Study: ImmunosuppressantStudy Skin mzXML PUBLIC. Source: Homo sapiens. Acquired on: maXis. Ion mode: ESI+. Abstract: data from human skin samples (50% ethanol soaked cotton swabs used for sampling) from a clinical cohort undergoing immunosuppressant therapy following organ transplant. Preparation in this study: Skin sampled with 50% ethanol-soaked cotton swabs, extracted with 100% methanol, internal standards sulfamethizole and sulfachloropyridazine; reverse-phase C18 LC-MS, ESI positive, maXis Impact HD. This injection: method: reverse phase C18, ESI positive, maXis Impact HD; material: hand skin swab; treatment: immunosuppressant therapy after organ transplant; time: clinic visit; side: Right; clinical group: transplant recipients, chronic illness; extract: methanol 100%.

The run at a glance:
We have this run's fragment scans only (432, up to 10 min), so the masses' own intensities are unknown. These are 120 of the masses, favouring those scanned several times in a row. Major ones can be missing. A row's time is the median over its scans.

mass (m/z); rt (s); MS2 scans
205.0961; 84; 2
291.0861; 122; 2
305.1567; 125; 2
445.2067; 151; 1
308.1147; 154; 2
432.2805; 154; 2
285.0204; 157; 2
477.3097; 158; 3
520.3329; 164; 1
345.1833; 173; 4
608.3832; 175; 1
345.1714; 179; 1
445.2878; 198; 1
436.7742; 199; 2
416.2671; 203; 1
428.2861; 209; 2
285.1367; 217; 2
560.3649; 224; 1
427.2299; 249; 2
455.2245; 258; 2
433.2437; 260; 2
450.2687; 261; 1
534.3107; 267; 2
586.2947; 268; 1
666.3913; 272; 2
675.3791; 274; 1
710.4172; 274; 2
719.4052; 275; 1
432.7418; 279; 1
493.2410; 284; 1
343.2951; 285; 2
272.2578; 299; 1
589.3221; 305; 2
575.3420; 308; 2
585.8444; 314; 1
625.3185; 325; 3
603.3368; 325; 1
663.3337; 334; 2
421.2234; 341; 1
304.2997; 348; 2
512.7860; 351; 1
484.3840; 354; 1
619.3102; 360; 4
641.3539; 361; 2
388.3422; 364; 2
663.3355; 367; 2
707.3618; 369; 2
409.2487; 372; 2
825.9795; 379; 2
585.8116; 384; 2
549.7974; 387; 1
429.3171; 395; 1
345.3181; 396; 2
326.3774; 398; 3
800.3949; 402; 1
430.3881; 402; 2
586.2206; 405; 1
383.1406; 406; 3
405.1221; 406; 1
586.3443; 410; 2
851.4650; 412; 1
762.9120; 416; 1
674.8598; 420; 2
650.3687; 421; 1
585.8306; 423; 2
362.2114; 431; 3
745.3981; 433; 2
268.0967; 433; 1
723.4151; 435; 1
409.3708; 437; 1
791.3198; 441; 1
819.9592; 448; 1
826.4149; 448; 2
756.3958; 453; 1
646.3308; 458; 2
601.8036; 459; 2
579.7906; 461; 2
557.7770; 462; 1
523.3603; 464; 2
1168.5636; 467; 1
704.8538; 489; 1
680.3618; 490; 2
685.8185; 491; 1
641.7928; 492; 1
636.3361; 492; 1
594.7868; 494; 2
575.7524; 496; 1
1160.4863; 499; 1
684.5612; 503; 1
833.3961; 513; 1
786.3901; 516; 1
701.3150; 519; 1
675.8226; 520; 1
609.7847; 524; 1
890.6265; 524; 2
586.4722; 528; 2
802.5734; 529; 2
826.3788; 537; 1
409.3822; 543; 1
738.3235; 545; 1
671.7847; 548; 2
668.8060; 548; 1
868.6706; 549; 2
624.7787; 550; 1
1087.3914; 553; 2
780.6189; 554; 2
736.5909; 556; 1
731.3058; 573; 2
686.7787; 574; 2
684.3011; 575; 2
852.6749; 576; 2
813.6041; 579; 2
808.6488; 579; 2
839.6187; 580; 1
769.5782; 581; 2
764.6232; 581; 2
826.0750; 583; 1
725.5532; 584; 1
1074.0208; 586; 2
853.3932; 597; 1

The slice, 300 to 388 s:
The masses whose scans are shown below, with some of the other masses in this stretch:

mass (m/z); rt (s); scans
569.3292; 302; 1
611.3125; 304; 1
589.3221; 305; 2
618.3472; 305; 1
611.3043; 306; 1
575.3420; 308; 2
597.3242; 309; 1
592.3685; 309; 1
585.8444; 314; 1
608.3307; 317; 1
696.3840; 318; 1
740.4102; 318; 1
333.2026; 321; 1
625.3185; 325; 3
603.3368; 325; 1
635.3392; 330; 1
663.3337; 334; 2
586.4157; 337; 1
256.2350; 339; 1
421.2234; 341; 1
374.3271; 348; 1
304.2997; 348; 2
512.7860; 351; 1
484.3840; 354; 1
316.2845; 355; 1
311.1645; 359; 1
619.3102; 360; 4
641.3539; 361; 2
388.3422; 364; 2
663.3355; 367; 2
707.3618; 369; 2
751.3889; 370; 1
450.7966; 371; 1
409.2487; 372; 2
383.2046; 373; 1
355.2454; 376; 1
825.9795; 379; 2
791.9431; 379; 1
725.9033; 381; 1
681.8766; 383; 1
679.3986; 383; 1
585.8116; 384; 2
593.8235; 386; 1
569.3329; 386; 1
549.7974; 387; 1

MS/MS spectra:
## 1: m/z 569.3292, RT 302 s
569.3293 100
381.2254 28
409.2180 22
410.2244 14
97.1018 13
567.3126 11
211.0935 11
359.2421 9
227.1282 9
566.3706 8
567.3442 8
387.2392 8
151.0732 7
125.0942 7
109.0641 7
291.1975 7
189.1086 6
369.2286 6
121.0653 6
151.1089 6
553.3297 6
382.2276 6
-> C28H50NaO10+; most likely C28H50O10 as [M+Na]+. No structure assigned. This ion alone may not settle the call.
Assigned peaks: 97.1018 = C7H13+ | 109.0641 = C7H9O+ | 121.0653 = C8H9O+ | 125.0942 = C6H14NaO+ | 151.0732 = C7H12NaO2+ | 151.1089 = C8H16NaO+ | 211.0935 = C9H16NaO4+ | 227.1282 = C12H19O4+ | 291.1975 = C18H27O3+ | 369.2286 = C20H33O6+ | 387.2392 = C20H35O7+ | 409.2180 = C20H34NaO7+ | 569.3293 = C28H50NaO10+ precursor

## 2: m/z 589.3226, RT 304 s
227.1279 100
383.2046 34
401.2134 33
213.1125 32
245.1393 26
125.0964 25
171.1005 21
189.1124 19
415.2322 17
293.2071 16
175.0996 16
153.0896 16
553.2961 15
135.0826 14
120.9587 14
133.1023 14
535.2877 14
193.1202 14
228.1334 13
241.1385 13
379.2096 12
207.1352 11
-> Tentative composition C29H49O12+.
Assigned peaks: 125.0964 = C8H13O+ | 189.1124 = C9H17O4+ | 213.1125 = C11H17O4+ | 227.1279 = C12H19O4+ | 245.1393 = C12H21O5+ | 379.2096 = C21H31O6+ | 383.2046 = C20H31O7+ | 415.2322 = C21H35O8+ | 535.2877 = C29H43O9+ (loss of 3 H2O)

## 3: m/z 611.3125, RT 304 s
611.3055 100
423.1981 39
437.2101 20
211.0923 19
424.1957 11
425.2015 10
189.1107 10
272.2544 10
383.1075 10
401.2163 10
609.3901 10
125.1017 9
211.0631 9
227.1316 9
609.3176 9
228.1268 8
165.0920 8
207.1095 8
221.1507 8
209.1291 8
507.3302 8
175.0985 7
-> By mass alone: 165.0920 C10H13O2+.

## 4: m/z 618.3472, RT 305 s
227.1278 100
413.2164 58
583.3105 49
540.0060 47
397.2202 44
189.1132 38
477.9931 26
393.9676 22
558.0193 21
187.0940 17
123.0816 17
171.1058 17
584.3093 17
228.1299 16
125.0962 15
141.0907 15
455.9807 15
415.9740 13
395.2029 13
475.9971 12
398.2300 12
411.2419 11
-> C30H52NO12+; most likely C30H48O12 as [M+NH4]+. No structure assigned.
Assigned peaks: 125.0962 = C8H13O+ | 141.0907 = C8H13O2+ | 189.1132 = C9H17O4+ | 227.1278 = C12H19O4+ | 397.2202 = C21H33O7+ | 398.2300 = C21H34O7+• | 413.2164 = C21H33O8+ | 583.3105 = C30H47O11+ (loss of H2O + NH3) | 584.3093 = C29H46NO11+

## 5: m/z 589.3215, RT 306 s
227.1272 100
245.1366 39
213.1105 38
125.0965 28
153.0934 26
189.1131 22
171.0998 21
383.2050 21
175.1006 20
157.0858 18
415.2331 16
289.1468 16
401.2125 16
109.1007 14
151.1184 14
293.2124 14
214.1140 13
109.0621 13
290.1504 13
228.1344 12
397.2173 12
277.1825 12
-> Tentative composition C29H49O12+. This ion alone may not settle the call.

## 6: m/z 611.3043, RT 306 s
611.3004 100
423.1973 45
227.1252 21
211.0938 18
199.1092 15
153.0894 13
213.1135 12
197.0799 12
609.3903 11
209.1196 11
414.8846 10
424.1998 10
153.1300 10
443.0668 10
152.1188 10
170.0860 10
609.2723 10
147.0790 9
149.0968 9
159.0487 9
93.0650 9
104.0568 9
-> The ion is C29H48NaO12+. A better scan would help confirm this.

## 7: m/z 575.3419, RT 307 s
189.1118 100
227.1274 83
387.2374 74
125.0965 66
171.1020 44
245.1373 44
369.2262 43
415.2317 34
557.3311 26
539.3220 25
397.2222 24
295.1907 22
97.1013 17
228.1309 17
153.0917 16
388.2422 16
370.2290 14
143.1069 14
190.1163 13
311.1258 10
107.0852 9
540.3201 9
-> Tentative composition C29H51O11+.
Assigned peaks: 97.1013 = C7H13+ | 107.0852 = C8H11+ | 125.0965 = C8H13O+ | 143.1069 = C8H15O2+ | 153.0917 = C9H13O2+ | 171.1020 = C9H15O3+ | 189.1118 = C9H17O4+ | 227.1274 = C12H19O4+ | 245.1373 = C12H21O5+ | 295.1907 = C17H27O4+ | 369.2262 = C20H33O6+ | 387.2374 = C20H35O7+ | 397.2222 = C21H33O7+ | 415.2317 = C21H35O8+ | 539.3220 = C29H47O9+ (loss of 2 H2O) | 557.3311 = C29H49O10+ (loss of H2O)

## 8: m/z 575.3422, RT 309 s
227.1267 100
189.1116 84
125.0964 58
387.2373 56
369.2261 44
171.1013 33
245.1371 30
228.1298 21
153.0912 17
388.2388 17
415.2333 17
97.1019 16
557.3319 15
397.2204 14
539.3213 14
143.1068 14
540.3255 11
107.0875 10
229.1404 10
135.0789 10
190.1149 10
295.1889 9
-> Tentative composition C29H51O11+.
Assigned peaks: 97.1019 = C7H13+ | 125.0964 = C8H13O+ | 143.1068 = C8H15O2+ | 153.0912 = C9H13O2+ | 171.1013 = C9H15O3+ | 189.1116 = C9H17O4+ | 227.1267 = C12H19O4+ | 245.1371 = C12H21O5+ | 295.1889 = C17H27O4+ | 369.2261 = C20H33O6+ | 387.2373 = C20H35O7+ | 397.2204 = C21H33O7+ | 415.2333 = C21H35O8+ | 539.3213 = C29H47O9+ (loss of 2 H2O) | 557.3319 = C29H49O10+ (loss of H2O)

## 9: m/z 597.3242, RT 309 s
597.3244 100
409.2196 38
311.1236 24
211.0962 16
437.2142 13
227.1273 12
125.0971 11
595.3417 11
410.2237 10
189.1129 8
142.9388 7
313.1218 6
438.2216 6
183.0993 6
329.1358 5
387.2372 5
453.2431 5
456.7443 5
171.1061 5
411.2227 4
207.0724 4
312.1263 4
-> Tentative composition C29H50NaO11+.
Assigned peaks: 125.0971 = C8H13O+ | 183.0993 = C8H16NaO3+ | 189.1129 = C9H17O4+ | 211.0962 = C11H15O4+ | 227.1273 = C12H19O4+ | 437.2142 = C21H34NaO8+ | 438.2216 = C21H35NaO8+• | 453.2431 = C22H38NaO8+ | 597.3244 = C29H50NaO11+ precursor

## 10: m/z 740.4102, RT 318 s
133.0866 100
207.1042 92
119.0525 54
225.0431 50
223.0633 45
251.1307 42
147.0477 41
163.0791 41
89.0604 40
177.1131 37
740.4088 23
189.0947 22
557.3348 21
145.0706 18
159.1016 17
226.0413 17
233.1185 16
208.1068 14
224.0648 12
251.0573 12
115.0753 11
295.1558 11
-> By mass alone: 89.0604 C4H9O2+. Possible markers: 89.0604 (polyethylene glycol unit).

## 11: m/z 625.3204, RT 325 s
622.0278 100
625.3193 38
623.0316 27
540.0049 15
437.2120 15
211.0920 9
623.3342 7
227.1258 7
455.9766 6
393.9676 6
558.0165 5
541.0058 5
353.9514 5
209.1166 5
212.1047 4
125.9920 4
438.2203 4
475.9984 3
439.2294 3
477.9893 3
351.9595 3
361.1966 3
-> The ion is C30H50NaO12+. Some main peaks are unassigned, so the spectrum may be mixed.

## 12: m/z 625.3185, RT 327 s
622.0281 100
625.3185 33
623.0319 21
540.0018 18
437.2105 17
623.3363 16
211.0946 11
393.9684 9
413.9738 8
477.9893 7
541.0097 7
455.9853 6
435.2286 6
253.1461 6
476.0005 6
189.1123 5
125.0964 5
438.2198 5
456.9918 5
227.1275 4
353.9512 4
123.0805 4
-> Tentative composition C30H50NaO12+. This ion alone may not settle the call. Some main peaks are unassigned, so the spectrum may be mixed.

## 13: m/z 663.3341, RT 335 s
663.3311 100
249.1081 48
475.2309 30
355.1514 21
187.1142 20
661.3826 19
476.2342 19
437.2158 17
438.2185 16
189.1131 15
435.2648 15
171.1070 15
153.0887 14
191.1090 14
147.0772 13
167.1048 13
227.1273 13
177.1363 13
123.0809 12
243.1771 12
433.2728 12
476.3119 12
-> Tentative composition C33H52NaO12+. This ion alone may not settle the call.

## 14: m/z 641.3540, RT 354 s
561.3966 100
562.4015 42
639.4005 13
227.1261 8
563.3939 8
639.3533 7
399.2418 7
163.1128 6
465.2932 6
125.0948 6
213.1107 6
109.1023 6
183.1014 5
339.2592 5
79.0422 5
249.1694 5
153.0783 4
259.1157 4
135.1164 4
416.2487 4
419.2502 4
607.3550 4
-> Mass differences fit SO3 to 561.3966. By mass alone: 163.1128 C11H15O+.

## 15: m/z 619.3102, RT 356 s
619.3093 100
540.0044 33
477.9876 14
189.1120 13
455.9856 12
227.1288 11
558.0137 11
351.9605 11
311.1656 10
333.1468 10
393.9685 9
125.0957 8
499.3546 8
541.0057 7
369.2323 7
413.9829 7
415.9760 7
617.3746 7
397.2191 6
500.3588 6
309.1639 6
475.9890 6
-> No confident match or formula.

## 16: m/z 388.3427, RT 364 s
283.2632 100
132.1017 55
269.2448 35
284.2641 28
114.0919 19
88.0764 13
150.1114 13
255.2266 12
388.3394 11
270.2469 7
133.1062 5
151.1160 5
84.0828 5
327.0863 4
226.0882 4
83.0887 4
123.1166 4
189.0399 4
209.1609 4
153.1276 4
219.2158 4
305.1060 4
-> C22H46NO4+; most likely C22H45NO4 as [M+H]+. No structure assigned. Class: Fatty Acyls. A better scan would help confirm this.
Assigned peaks: 88.0764 = C4H10NO+ | 114.0919 = C6H12NO+ | 132.1017 = C6H14NO2+ | 283.2632 = C18H35O2+ | 388.3394 = C22H46NO4+ precursor
Possible structures for C22H45NO4 [M+H]+ (probability): 2-[bis(2-hydroxyethyl)amino]ethyl hexadecanoate, CCCCCCCCCCCCCCCC(=O)OCCN(CCO)CCO, p=0.39 | other, p=0.61

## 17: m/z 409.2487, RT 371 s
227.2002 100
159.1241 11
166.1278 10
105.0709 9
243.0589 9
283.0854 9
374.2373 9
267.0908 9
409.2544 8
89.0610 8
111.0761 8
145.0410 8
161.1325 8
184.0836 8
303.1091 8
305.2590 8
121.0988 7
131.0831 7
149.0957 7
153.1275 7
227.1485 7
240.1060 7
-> Tentative composition C25H33N2O3+.
Assigned peaks: 105.0709 = C8H9+ | 149.0957 = C10H13O+ | 153.1275 = C10H17O+ | 161.1325 = C12H17+ | 227.2002 = C14H27O2+

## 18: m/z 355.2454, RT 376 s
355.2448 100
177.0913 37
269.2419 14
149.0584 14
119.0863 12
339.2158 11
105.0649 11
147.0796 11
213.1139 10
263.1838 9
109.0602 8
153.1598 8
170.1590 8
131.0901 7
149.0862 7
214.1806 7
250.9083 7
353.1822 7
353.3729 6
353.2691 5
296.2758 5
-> By mass alone: 119.0863 C9H11+, 105.0649 C3H9N2O2+.

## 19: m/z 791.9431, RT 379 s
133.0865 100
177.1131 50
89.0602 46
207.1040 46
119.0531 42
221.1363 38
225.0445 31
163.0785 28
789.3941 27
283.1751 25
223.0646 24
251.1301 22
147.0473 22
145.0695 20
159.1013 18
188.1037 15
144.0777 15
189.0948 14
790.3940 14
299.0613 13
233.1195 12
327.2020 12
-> By mass alone: 89.0602 C4H9O2+. Possible markers: 89.0602 (polyethylene glycol unit).

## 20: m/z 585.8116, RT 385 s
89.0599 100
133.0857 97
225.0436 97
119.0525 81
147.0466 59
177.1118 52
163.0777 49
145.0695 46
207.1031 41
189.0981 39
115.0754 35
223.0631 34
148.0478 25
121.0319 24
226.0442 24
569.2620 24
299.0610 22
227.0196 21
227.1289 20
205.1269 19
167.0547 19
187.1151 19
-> By mass alone: 89.0599 C4H9O2+. Possible markers: 89.0599 (polyethylene glycol unit).

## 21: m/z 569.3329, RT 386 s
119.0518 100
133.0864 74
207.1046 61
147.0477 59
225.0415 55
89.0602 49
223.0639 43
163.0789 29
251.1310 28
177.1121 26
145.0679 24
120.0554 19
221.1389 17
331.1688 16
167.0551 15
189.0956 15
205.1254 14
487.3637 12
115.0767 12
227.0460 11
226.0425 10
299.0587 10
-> By mass alone: 89.0602 C4H9O2+. Possible markers: 89.0602 (polyethylene glycol unit).

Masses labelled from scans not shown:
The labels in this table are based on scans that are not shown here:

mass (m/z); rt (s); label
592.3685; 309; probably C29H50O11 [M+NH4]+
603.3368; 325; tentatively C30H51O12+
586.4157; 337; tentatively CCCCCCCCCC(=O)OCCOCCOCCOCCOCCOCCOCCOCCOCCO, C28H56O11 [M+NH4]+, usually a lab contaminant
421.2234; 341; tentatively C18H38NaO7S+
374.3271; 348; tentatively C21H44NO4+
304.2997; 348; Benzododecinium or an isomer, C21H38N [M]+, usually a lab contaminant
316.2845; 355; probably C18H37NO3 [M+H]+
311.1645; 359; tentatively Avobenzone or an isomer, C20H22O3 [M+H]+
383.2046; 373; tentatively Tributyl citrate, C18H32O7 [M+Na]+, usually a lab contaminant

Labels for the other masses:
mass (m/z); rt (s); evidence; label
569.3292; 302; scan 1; probably C28H50O10 [M+Na]+
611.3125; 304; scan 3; unassigned
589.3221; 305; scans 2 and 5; tentatively C29H49O12+
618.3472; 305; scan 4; probably C30H48O12 [M+NH4]+
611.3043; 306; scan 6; probably C29H48NaO12+
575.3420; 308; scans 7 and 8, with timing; probably [M+H]+ of the molecule that gives 592.3685 (C29H50O11)
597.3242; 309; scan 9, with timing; probably [M+Na]+ of the molecule that gives 592.3685 (C29H50O11)
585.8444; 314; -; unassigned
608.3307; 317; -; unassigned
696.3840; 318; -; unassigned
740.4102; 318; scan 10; unassigned
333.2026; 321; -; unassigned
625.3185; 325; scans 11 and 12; probably C30H50NaO12+ (the spectrum may be mixed)
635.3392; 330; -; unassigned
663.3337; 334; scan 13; tentatively C33H52NaO12+
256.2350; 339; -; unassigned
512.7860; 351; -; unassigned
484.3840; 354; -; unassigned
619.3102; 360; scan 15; unassigned
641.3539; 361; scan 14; unassigned
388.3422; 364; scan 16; probably C22H45NO4 [M+H]+
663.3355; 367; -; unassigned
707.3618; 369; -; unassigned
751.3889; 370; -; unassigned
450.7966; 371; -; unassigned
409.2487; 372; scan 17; tentatively C25H33N2O3+
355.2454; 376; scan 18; unassigned
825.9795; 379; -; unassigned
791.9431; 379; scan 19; unassigned
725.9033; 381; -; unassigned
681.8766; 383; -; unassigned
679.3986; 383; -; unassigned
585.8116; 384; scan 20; unassigned
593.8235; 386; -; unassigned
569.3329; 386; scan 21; unassigned
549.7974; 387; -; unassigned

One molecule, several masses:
- At 309 s, 3 masses probably come from one molecule, C29H50O11: 592.3685 [M+NH4]+, 575.3420 [M+H]+ and 597.3242 [M+Na]+.